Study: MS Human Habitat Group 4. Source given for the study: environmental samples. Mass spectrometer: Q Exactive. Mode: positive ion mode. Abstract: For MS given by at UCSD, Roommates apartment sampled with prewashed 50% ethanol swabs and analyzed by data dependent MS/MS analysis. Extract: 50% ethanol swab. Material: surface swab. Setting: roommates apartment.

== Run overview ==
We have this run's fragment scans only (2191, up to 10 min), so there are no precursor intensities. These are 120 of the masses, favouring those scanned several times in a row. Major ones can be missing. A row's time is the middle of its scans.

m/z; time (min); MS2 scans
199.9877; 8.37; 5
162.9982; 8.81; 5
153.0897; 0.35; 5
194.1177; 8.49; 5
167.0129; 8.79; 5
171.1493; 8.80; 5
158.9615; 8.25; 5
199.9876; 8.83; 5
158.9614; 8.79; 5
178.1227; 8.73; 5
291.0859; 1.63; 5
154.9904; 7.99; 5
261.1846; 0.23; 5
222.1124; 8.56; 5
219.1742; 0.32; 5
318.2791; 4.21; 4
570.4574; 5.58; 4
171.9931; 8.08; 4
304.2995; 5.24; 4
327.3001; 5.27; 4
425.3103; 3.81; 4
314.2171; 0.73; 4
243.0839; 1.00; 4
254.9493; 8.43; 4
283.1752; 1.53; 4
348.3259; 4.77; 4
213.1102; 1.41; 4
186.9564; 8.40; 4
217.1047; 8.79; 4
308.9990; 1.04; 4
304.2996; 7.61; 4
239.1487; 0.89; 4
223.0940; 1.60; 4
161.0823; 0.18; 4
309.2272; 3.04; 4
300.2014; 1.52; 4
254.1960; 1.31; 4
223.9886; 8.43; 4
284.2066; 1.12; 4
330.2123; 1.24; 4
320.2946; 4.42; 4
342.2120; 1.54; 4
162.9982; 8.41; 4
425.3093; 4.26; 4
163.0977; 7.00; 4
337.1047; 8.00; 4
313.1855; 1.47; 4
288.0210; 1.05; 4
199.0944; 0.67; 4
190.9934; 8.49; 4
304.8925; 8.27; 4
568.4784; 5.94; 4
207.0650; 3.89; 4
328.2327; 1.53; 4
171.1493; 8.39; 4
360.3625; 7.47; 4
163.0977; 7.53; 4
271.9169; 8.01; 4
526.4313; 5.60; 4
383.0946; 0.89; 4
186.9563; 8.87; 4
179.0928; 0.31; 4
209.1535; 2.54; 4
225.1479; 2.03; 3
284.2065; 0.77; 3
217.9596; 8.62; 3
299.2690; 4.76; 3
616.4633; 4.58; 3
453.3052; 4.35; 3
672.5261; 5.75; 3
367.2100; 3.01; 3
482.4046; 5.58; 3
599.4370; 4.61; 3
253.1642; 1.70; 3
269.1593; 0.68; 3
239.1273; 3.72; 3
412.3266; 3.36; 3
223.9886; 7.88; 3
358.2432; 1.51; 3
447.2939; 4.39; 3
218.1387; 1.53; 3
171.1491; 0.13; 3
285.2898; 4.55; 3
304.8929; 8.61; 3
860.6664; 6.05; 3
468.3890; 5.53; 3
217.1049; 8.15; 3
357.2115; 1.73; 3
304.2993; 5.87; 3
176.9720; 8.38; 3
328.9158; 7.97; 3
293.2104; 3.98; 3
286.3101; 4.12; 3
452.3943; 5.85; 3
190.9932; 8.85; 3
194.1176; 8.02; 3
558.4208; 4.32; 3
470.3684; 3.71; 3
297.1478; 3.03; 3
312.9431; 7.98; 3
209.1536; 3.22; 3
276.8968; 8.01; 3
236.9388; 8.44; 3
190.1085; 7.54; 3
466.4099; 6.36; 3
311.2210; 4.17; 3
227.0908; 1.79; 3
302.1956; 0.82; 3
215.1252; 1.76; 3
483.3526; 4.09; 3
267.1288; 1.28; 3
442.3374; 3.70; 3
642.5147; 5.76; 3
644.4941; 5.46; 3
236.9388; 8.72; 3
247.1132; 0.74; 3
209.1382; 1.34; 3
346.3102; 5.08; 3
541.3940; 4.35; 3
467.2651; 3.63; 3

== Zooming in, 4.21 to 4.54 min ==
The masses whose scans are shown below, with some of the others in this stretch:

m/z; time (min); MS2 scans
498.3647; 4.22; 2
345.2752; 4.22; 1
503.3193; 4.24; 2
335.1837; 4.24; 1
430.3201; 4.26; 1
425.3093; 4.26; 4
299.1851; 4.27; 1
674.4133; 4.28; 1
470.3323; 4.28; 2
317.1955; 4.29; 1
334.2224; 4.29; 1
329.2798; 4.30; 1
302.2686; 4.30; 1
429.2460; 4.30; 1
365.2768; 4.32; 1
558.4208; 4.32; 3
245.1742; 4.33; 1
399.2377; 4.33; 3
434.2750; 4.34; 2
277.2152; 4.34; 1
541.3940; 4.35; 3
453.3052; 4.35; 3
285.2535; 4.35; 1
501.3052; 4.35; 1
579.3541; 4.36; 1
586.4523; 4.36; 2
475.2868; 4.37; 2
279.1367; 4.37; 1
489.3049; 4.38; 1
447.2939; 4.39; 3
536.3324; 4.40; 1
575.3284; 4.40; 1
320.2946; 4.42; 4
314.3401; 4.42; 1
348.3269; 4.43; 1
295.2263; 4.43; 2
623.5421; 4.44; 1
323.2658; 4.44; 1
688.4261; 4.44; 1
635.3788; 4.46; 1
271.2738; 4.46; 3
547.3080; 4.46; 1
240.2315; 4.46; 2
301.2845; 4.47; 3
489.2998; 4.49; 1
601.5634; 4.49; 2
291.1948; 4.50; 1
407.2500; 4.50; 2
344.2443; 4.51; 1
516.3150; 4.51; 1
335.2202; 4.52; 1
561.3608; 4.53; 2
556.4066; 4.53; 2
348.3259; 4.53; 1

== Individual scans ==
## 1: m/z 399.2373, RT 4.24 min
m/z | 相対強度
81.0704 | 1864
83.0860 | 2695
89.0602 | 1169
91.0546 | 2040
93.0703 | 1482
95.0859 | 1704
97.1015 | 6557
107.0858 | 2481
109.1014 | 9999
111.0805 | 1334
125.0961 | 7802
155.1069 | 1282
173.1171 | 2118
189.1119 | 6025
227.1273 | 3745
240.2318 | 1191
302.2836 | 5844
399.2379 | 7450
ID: C21H35O7+; most likely C21H34O7 as [M+H]+. No structure assigned.
Peaks: 81.0704: C6H9+ | 83.0860: C6H11+ | 89.0602: C4H9O2+ | 91.0546: C7H7+ | 93.0703: C7H9+ | 95.0859: C7H11+ | 97.1015: C7H13+ | 107.0858: C8H11+ | 109.1014: C8H13+ | 111.0805: C7H11O+ | 125.0961: C8H13O+ | 155.1069: C9H15O2+ | 173.1171: C9H17O3+ | 189.1119: C9H17O4+ | 227.1273: C12H19O4+ | 399.2379: C21H35O7+ (precursor)

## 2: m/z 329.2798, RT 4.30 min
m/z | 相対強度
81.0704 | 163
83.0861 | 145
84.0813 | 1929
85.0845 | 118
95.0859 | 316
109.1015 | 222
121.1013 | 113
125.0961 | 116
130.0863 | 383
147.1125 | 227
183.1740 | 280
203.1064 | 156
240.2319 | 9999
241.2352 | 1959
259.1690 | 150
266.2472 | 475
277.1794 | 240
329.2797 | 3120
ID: C18H37N2O3+; most likely C18H36N2O3 as [M+H]+. No structure assigned. Likely class: Carboxylic acids and derivatives.
Peaks: 84.0813: C5H10N+ | 240.2319: C15H30NO+ (C3H7NO2 lost) | 266.2472: C17H32NO+ (CH5NO2 lost) | 329.2797: C18H37N2O3+ (precursor)

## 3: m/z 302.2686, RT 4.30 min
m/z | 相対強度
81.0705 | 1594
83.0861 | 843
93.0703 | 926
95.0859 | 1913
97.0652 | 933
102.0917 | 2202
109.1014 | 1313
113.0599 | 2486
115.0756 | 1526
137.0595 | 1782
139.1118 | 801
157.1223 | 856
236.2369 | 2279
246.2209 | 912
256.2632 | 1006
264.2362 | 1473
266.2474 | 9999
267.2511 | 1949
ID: C17H36NO3+; most likely C17H35NO3 as [M+H]+. No structure assigned.
Peaks: 81.0705: C6H9+ | 83.0861: C6H11+ | 93.0703: C7H9+ | 95.0859: C7H11+ | 97.0652: C6H9O+ | 102.0917: C5H12NO+ | 109.1014: C8H13+ | 113.0599: C6H9O2+ | 115.0756: C6H11O2+ | 139.1118: C9H15O+ | 157.1223: C9H17O2+ | 236.2369: C16H30N+ | 256.2632: C16H34NO+ (CH2O2 lost) | 266.2474: C17H32NO+ (2 H2O lost)

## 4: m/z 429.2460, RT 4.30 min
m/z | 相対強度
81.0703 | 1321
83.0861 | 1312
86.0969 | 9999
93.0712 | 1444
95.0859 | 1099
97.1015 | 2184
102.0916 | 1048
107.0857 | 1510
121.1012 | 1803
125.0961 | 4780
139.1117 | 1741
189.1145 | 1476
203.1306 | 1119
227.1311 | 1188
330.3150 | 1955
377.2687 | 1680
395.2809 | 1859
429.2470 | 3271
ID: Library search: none. No confident formula. Low-mass fragments fit 121.1012 C9H13+, 107.0857 C8H11+, 102.0916 C5H12NO+, 97.1015 C7H13+, 95.0859 C7H11+, 86.0969 C5H12N+, 83.0861 C6H11+, 81.0703 C6H9+. Commonly read as 86.0969 (leucine or isoleucine immonium), though other structures fit.

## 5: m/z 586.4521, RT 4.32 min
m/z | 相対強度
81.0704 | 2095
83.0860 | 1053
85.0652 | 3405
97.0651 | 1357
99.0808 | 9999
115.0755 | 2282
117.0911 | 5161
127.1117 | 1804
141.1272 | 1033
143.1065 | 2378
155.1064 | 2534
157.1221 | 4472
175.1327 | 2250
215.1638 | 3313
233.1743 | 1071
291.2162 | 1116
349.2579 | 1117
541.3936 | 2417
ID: C29H64NO10+; most likely C29H60O10 as [M+NH4]+. No structure assigned. A better scan would help confirm this.
Peaks: 81.0704: C6H9+ | 83.0860: C6H11+ | 85.0652: C5H9O+ | 97.0651: C6H9O+ | 99.0808: C6H11O+ | 115.0755: C6H11O2+ | 117.0911: C6H13O2+ | 127.1117: C8H15O+ | 141.1272: C9H17O+ | 143.1065: C8H15O2+ | 155.1064: C9H15O2+ | 157.1221: C9H17O2+ | 175.1327: C9H19O3+ | 215.1638: C12H23O3+ | 233.1743: C12H25O4+ | 291.2162: C15H31O5+ | 541.3936: C27H57O10+ (C2H7N lost)

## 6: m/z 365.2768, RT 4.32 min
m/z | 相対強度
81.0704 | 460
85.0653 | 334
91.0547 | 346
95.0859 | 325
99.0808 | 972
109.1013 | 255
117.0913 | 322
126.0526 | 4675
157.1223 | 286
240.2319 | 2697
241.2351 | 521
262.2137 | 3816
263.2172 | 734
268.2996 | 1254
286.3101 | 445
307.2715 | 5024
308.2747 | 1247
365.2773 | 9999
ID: Likely Lauramidopropyl betaine, CCCCCCCCCCCC(=O)NCCC[N+](C)(C)CC(=O)[O-] or a close isomer (C19H38N2O3, [M+Na]+).
Peaks: 81.0704: C6H9+ | 85.0653: C5H9O+ | 91.0547: C7H7+ | 95.0859: C7H11+ | 99.0808: C6H11O+ | 109.1013: C8H13+ | 117.0913: C6H13O2+ | 126.0526: C4H9NNaO2+ | 157.1223: C9H17O2+ | 240.2319: C15H30NO+ | 262.2137: C15H29NNaO+ | 268.2996: C18H38N+ (CNNaO3 lost) | 307.2715: C17H36N2NaO+ (C2H2O2 lost) | 365.2773: C19H38N2NaO3+ (precursor)

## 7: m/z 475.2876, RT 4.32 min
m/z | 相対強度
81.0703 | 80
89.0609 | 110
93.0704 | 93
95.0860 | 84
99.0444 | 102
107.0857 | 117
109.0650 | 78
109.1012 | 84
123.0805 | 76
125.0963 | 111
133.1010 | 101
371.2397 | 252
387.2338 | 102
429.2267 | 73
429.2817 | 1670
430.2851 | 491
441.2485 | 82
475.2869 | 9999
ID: C22H44NaO9+; most likely C22H44O9 as [M+Na]+. No structure assigned. Another ion of the same compound would help confirm this.
Peaks: 81.0703: C6H9+ | 93.0704: C7H9+ | 95.0860: C7H11+ | 99.0444: C5H7O2+ | 107.0857: C8H11+ | 109.0650: C7H9O+ | 109.1012: C8H13+ | 123.0805: C8H11O+ | 125.0963: C8H13O+ | 371.2397: C18H36NaO6+ | 429.2817: C21H42NaO7+ (CH2O2 lost) | 475.2869: C22H44NaO9+ (precursor)

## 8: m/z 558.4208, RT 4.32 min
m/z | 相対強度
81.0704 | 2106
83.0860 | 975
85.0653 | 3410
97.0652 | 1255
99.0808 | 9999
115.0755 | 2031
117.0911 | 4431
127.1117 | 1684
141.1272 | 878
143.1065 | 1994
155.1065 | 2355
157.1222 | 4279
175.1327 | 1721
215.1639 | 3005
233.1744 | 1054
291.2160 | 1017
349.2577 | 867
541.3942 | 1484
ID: [M+NH4]+ of C27H56O10; a weak lead is PPG (9), CC(O)COC(C)COC(C)COC(C)COC(C)COC(C)COC(C)COC(C)COC(C)CO or something close to it.
Peaks: 81.0704: C6H9+ | 83.0860: C6H11+ | 85.0653: C5H9O+ | 97.0652: C6H9O+ | 99.0808: C6H11O+ | 115.0755: C6H11O2+ | 117.0911: C6H13O2+ | 127.1117: C8H15O+ | 141.1272: C9H17O+ | 143.1065: C8H15O2+ | 155.1065: C9H15O2+ | 157.1222: C9H17O2+ | 175.1327: C9H19O3+ | 215.1639: C12H23O3+ | 233.1744: C12H25O4+ | 291.2160: C15H31O5+ | 541.3942: C27H57O10+ (NH3 lost)
Candidates for C27H56O10 [M+NH4]+, with the chance of each: PPG (9), CC(O)COC(C)COC(C)COC(C)COC(C)COC(C)COC(C)COC(C)COC(C)CO: 0.18 | none of these: 0.82

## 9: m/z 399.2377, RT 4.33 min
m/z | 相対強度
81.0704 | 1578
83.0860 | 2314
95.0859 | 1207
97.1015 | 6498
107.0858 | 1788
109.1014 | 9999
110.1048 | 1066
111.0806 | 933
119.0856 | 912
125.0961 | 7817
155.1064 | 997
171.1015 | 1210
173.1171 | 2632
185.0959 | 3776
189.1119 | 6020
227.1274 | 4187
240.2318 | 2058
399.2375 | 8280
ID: C21H35O7+; most likely C21H34O7 as [M+H]+. No structure assigned.
Peaks: 81.0704: C6H9+ | 83.0860: C6H11+ | 95.0859: C7H11+ | 97.1015: C7H13+ | 107.0858: C8H11+ | 109.1014: C8H13+ | 111.0806: C7H11O+ | 119.0856: C9H11+ | 125.0961: C8H13O+ | 155.1064: C9H15O2+ | 171.1015: C9H15O3+ | 173.1171: C9H17O3+ | 185.0959: C13H13O+ | 189.1119: C9H17O4+ | 227.1274: C12H19O4+ | 399.2375: C21H35O7+ (precursor)

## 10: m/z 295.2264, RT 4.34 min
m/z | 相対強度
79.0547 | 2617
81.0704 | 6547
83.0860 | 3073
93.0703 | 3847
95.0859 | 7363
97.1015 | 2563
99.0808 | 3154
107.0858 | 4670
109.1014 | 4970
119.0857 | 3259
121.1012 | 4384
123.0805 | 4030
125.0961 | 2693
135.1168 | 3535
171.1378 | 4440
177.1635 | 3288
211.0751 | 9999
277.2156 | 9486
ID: C18H31O3+; most likely C18H30O3 as [M+H]+. No structure assigned.
Peaks: 79.0547: C6H7+ | 81.0704: C6H9+ | 83.0860: C6H11+ | 93.0703: C7H9+ | 95.0859: C7H11+ | 97.1015: C7H13+ | 99.0808: C6H11O+ | 107.0858: C8H11+ | 109.1014: C8H13+ | 119.0857: C9H11+ | 121.1012: C9H13+ | 123.0805: C8H11O+ | 125.0961: C8H13O+ | 135.1168: C10H15+ | 171.1378: C10H19O2+ | 177.1635: C13H21+ | 277.2156: C18H29O2+ (H2O lost)

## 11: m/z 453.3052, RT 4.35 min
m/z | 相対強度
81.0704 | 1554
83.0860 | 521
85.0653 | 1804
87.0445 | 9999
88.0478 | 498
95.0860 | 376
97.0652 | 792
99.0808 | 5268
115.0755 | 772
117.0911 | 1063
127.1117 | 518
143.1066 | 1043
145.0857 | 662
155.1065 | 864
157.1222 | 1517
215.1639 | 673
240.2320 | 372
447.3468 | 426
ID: Appears at about the same time as scan 7, and the two masses fit one molecule, C22H44O9, as [M+Na]+ there and [M+H]+ here. The ion is then C22H45O9+.
Peaks: 81.0704: C6H9+ | 83.0860: C6H11+ | 85.0653: C5H9O+ | 87.0445: C4H7O2+ | 97.0652: C6H9O+ | 99.0808: C6H11O+ | 115.0755: C6H11O2+ | 117.0911: C6H13O2+ | 127.1117: C8H15O+ | 143.1066: C8H15O2+ | 145.0857: C7H13O3+ | 155.1065: C9H15O2+ | 157.1222: C9H17O2+ | 215.1639: C12H23O3+

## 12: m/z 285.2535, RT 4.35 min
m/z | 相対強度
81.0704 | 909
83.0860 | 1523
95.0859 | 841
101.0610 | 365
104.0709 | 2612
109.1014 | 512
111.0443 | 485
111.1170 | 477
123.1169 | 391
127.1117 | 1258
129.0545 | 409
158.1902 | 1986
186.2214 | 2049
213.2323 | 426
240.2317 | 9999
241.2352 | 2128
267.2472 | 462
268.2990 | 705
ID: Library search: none. Tentative formulas, best first: C16H33N2O2+, score 0.41. Mass differences fit CH3NO to 240.2317. Low-mass fragments fit 158.1902 C10H24N+, 109.1014 C8H13+, 104.0709 C4H10NO2+, 95.0859 C7H11+, 83.0860 C6H11+, 81.0704 C6H9+.

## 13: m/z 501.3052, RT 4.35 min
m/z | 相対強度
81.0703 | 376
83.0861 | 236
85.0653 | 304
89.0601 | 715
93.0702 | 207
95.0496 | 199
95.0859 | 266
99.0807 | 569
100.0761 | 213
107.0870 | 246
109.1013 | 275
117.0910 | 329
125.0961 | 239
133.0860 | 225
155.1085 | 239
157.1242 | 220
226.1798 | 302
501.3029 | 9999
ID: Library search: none. No confident formula. Low-mass fragments fit 109.1013 C8H13+, 100.0761 C5H10NO+, 99.0807 C6H11O+, 95.0859 C7H11+, 95.0496 C6H7O+, 93.0702 C7H9+, 89.0601 C4H9O2+, 85.0653 C5H9O+, 83.0861 C6H11+, 81.0703 C6H9+. Commonly read as 89.0601 (polyethylene glycol unit), though other structures fit.

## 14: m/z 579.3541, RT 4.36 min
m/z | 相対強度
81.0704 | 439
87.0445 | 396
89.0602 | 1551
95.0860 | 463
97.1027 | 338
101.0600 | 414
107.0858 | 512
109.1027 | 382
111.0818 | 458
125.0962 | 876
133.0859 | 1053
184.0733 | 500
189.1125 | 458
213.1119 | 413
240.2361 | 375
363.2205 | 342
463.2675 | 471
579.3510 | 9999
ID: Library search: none. No confident formula. Low-mass fragments fit 107.0858 C8H11+, 101.0600 C5H9O2+, 95.0860 C7H11+, 89.0602 C4H9O2+, 87.0445 C4H7O2+, 81.0704 C6H9+. Commonly read as 89.0602 (polyethylene glycol unit), though other structures fit.

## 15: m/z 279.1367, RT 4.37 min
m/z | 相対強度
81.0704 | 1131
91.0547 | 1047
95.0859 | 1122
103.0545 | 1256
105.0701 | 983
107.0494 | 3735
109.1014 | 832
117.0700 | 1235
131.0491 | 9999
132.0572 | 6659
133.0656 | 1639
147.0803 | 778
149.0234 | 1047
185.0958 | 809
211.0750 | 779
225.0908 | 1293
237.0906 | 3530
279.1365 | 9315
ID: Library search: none. Tentative formulas, best first: C19H19O2+, score 0.72; C11H23N2O4S+, score 0.24. If C19H19O2+: assigned product ions: 237.0906 C16H13O2+, 225.0908 C15H13O2+, 211.0750 C14H11O2+, 185.0958 C13H13O+, 147.0803 C10H11O+, 133.0656 C9H9O+, 131.0491 C9H7O+, 117.0700 C9H9+, 109.1014 C8H13+, 107.0494 C7H7O+, 105.0701 C8H9+, 103.0545 C8H7+, 95.0859 C7H11+, 91.0547 C7H7+, 81.0704 C6H9+. Mass differences fit C3H6 to 237.0906.

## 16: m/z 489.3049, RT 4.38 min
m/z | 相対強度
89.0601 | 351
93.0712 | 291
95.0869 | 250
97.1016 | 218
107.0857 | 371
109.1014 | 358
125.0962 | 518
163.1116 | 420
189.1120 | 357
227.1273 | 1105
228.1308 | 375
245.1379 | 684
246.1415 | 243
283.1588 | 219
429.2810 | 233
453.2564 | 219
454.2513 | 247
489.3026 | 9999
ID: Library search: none. No confident formula. Low-mass fragments fit 109.1014 C8H13+, 107.0857 C8H11+, 97.1016 C7H13+, 89.0601 C4H9O2+. Commonly read as 89.0601 (polyethylene glycol unit), though other structures fit.

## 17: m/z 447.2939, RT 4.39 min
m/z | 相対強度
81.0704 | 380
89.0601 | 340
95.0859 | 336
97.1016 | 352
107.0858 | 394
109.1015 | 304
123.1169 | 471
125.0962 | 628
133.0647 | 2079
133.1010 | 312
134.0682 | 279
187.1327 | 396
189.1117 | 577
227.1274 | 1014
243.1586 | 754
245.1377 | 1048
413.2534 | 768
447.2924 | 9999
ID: C21H44NaO8+; most likely C21H44O8 as [M+Na]+. No structure assigned. Another ion of the same compound would help confirm this.
Peaks: 81.0704: C6H9+ | 89.0601: C4H9O2+ | 95.0859: C7H11+ | 97.1016: C7H13+ | 107.0858: C8H11+ | 109.1015: C8H13+ | 123.1169: C9H15+ | 125.0962: C8H13O+ | 133.0647: C9H9O+ | 187.1327: C10H19O3+ | 189.1117: C9H17O4+ | 227.1274: C12H19O4+ | 243.1586: C13H23O4+ | 245.1377: C12H21O5+ | 447.2924: C21H44NaO8+ (precursor)

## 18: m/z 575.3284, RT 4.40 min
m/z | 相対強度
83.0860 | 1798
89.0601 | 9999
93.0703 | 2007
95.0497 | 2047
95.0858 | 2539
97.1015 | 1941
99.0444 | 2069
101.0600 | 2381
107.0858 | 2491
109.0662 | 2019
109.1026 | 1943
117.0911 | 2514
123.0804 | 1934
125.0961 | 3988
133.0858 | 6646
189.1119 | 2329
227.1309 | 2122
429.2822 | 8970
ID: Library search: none. Tentative formulas, best first: C26H47N4O10+, score 0.09. Low-mass fragments fit 117.0911 C6H13O2+, 107.0858 C8H11+, 101.0600 C5H9O2+, 99.0444 C5H7O2+, 97.1015 C7H13+, 95.0858 C7H11+, 95.0497 C6H7O+, 93.0703 C7H9+, 89.0601 C4H9O2+, 83.0860 C6H11+. Commonly read as 89.0601 (polyethylene glycol unit), though other structures fit.

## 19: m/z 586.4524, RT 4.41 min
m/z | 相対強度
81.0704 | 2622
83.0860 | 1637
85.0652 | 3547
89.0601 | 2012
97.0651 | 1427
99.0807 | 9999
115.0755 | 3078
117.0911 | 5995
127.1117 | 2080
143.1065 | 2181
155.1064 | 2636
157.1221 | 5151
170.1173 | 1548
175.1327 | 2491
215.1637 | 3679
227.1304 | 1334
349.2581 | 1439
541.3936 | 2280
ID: Best ion formula, uncertain: C29H64NO10+. A better scan would help confirm this.
Peaks: 81.0704: C6H9+ | 83.0860: C6H11+ | 85.0652: C5H9O+ | 89.0601: C4H9O2+ | 97.0651: C6H9O+ | 99.0807: C6H11O+ | 115.0755: C6H11O2+ | 117.0911: C6H13O2+ | 127.1117: C8H15O+ | 143.1065: C8H15O2+ | 155.1064: C9H15O2+ | 157.1221: C9H17O2+ | 170.1173: C9H16NO2+ | 175.1327: C9H19O3+ | 215.1637: C12H23O3+ | 227.1304: C15H17NO+• | 541.3936: C27H57O10+ (C2H7N lost)

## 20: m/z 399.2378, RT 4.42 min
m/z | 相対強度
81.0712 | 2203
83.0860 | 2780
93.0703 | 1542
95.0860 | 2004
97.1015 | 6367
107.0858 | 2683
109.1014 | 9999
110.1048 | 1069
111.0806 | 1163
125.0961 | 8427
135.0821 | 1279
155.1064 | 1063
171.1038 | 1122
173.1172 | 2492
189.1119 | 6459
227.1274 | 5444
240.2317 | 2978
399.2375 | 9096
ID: C21H35O7+; most likely C21H34O7 as [M+H]+. No structure assigned.
Peaks: 83.0860: C6H11+ | 93.0703: C7H9+ | 95.0860: C7H11+ | 97.1015: C7H13+ | 107.0858: C8H11+ | 109.1014: C8H13+ | 111.0806: C7H11O+ | 125.0961: C8H13O+ | 155.1064: C9H15O2+ | 173.1172: C9H17O3+ | 189.1119: C9H17O4+ | 227.1274: C12H19O4+ | 399.2375: C21H35O7+ (precursor)

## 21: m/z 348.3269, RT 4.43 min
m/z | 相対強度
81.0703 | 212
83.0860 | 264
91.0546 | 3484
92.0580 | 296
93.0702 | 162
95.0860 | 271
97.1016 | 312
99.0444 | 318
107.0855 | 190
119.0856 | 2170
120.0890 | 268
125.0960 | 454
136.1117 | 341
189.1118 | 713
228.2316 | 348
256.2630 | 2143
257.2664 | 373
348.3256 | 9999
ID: C23H42NO+; most likely C23H42NO as [M]+. No structure assigned.
Peaks: 81.0703: C6H9+ | 83.0860: C6H11+ | 91.0546: C7H7+ | 93.0702: C7H9+ | 95.0860: C7H11+ | 97.1016: C7H13+ | 107.0855: C8H11+ | 119.0856: C9H11+ | 125.0960: C8H13O+ | 136.1117: C9H14N+ | 228.2316: C14H30NO+ | 256.2630: C16H34NO+ (C7H8 lost) | 348.3256: C23H42NO+ (precursor)

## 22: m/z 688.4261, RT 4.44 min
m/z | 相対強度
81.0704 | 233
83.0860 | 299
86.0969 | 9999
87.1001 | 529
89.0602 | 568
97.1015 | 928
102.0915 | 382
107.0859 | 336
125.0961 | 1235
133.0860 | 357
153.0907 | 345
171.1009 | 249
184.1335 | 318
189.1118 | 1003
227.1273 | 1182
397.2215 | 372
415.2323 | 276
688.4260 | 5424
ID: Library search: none. Tentative formulas, best first: C35H62NO12+, score 0.55. If C35H62NO12+: assigned product ions: 227.1273 C12H19O4+, 189.1118 C9H17O4+, 125.0961 C8H13O+, 97.1015 C7H13+, 89.0602 C4H9O2+.

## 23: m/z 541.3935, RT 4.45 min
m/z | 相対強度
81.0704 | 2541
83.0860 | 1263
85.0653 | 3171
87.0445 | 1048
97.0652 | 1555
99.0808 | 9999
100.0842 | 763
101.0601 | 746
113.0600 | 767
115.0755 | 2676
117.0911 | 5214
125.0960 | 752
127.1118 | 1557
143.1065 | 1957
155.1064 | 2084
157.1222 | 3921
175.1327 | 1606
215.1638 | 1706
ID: Appears at about the same time as scan 8, and together they fit one molecule, C27H56O10, as [M+NH4]+ there and [M+H]+ here. That would make the ion C27H57O10+.
Peaks: 81.0704: C6H9+ | 83.0860: C6H11+ | 85.0653: C5H9O+ | 87.0445: C4H7O2+ | 97.0652: C6H9O+ | 99.0808: C6H11O+ | 101.0601: C5H9O2+ | 113.0600: C6H9O2+ | 115.0755: C6H11O2+ | 117.0911: C6H13O2+ | 125.0960: C8H13O+ | 127.1118: C8H15O+ | 143.1065: C8H15O2+ | 155.1064: C9H15O2+ | 157.1222: C9H17O2+ | 175.1327: C9H19O3+ | 215.1638: C12H23O3+

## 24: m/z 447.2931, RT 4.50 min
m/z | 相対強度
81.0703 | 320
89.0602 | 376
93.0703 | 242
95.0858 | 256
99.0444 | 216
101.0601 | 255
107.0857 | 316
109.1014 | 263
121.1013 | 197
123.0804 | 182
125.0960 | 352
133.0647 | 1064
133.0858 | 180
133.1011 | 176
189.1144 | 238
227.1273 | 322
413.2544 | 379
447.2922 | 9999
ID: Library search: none. Tentative formulas, best first: C23H43O8+, score 0.19. Low-mass fragments fit 121.1013 C9H13+, 109.1014 C8H13+, 107.0857 C8H11+, 101.0601 C5H9O2+, 99.0444 C5H7O2+, 95.0858 C7H11+, 93.0703 C7H9+, 89.0602 C4H9O2+, 81.0703 C6H9+. Commonly read as 89.0602 (polyethylene glycol unit), though other structures fit.

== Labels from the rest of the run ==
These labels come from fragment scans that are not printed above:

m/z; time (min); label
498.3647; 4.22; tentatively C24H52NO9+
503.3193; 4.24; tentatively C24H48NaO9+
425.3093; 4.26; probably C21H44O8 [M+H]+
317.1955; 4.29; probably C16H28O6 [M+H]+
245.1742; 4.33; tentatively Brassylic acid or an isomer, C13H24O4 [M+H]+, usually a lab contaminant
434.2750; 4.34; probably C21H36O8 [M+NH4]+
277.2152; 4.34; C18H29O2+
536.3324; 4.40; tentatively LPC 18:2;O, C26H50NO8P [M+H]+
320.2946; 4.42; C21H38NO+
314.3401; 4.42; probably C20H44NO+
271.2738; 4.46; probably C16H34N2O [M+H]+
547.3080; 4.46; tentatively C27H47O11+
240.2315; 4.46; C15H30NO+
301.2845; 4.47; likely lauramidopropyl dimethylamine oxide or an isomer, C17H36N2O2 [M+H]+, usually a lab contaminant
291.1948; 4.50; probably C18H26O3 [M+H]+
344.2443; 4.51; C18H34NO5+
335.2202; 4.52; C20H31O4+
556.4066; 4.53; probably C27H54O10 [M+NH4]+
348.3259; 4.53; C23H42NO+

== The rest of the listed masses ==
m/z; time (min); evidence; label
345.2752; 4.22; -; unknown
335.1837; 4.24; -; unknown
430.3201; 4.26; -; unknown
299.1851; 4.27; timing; probably [M+H-H2O]+ of the molecule that gives 317.1955 (C16H28O6)
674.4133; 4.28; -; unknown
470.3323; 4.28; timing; probably [M+NH4]+ of the molecule that gives 453.3052 (C22H44O9)
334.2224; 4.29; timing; probably [M+NH4]+ of the molecule that gives 317.1955 (C16H28O6)
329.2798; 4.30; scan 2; probably C18H36N2O3 [M+H]+
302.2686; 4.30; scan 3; probably C17H35NO3 [M+H]+
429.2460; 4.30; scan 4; unknown
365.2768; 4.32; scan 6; likely Lauramidopropyl betaine or an isomer, C19H38N2O3 [M+Na]+, usually a lab contaminant
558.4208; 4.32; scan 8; tentatively PPG (9) or an isomer, C27H56O10 [M+NH4]+, usually a lab contaminant
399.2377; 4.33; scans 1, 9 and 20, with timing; probably [M+H-H2O]+ of the molecule that gives 434.2750 (C21H36O8)
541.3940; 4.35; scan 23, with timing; probably [M+H]+ of the molecule that gives 558.4208 (tentatively PPG (9) or an isomer), usually a lab contaminant
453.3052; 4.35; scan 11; probably C22H44O9 [M+H]+
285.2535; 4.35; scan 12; unknown
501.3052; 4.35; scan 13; unknown
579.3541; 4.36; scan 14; unknown
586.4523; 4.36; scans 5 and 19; probably C29H60O10 [M+NH4]+
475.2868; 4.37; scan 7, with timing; probably [M+Na]+ of the molecule that gives 453.3052 (C22H44O9)
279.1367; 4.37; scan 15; unknown
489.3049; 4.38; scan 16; unknown
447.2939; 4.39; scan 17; probably C21H44O8 [M+Na]+
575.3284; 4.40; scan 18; unknown
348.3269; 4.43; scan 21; probably C23H42NO [M]+
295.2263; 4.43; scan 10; probably C18H30O3 [M+H]+
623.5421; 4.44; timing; probably [2M+Na]+ of the molecule that gives 301.2845 (likely lauramidopropyl dimethylamine oxide or an isomer), usually a lab contaminant
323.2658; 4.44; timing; probably [M+Na]+ of the molecule that gives 301.2845 (likely lauramidopropyl dimethylamine oxide or an isomer), usually a lab contaminant
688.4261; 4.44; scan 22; unknown
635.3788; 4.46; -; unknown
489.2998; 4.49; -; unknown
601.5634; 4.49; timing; probably [2M+H]+ of the molecule that gives 301.2845 (likely lauramidopropyl dimethylamine oxide or an isomer), usually a lab contaminant
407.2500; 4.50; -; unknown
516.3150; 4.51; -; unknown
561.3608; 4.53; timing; probably [M+Na]+ of the molecule that gives 556.4066 (C27H54O10)

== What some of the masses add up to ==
- At 4.29 min, 3 masses probably come from one molecule, C16H28O6: 317.1955 [M+H]+, 334.2224 [M+NH4]+ and 299.1851 [M+H-H2O]+.
- At 4.32 min, 2 masses probably come from one molecule, tentatively PPG (9) or an isomer (C27H56O10), usually a lab contaminant: 558.4208 [M+NH4]+ and 541.3940 [M+H]+.
- At 4.34 min, 2 masses probably come from one molecule, C21H36O8: 434.2750 [M+NH4]+ and 399.2377 [M+H-H2O]+.
- At 4.35 min, 3 masses probably come from one molecule, C22H44O9: 453.3052 [M+H]+, 475.2868 [M+Na]+ and 470.3323 [M+NH4]+.
- At 4.47 min, 4 masses probably come from one molecule, likely lauramidopropyl dimethylamine oxide or an isomer (C17H36N2O2), usually a lab contaminant: 301.2845 [M+H]+, 323.2658 [M+Na]+, 601.5634 [2M+H]+ and 623.5421 [2M+Na]+.
- At 4.53 min, 2 masses probably come from one molecule, C27H54O10: 556.4066 [M+NH4]+ and 561.3608 [M+Na]+.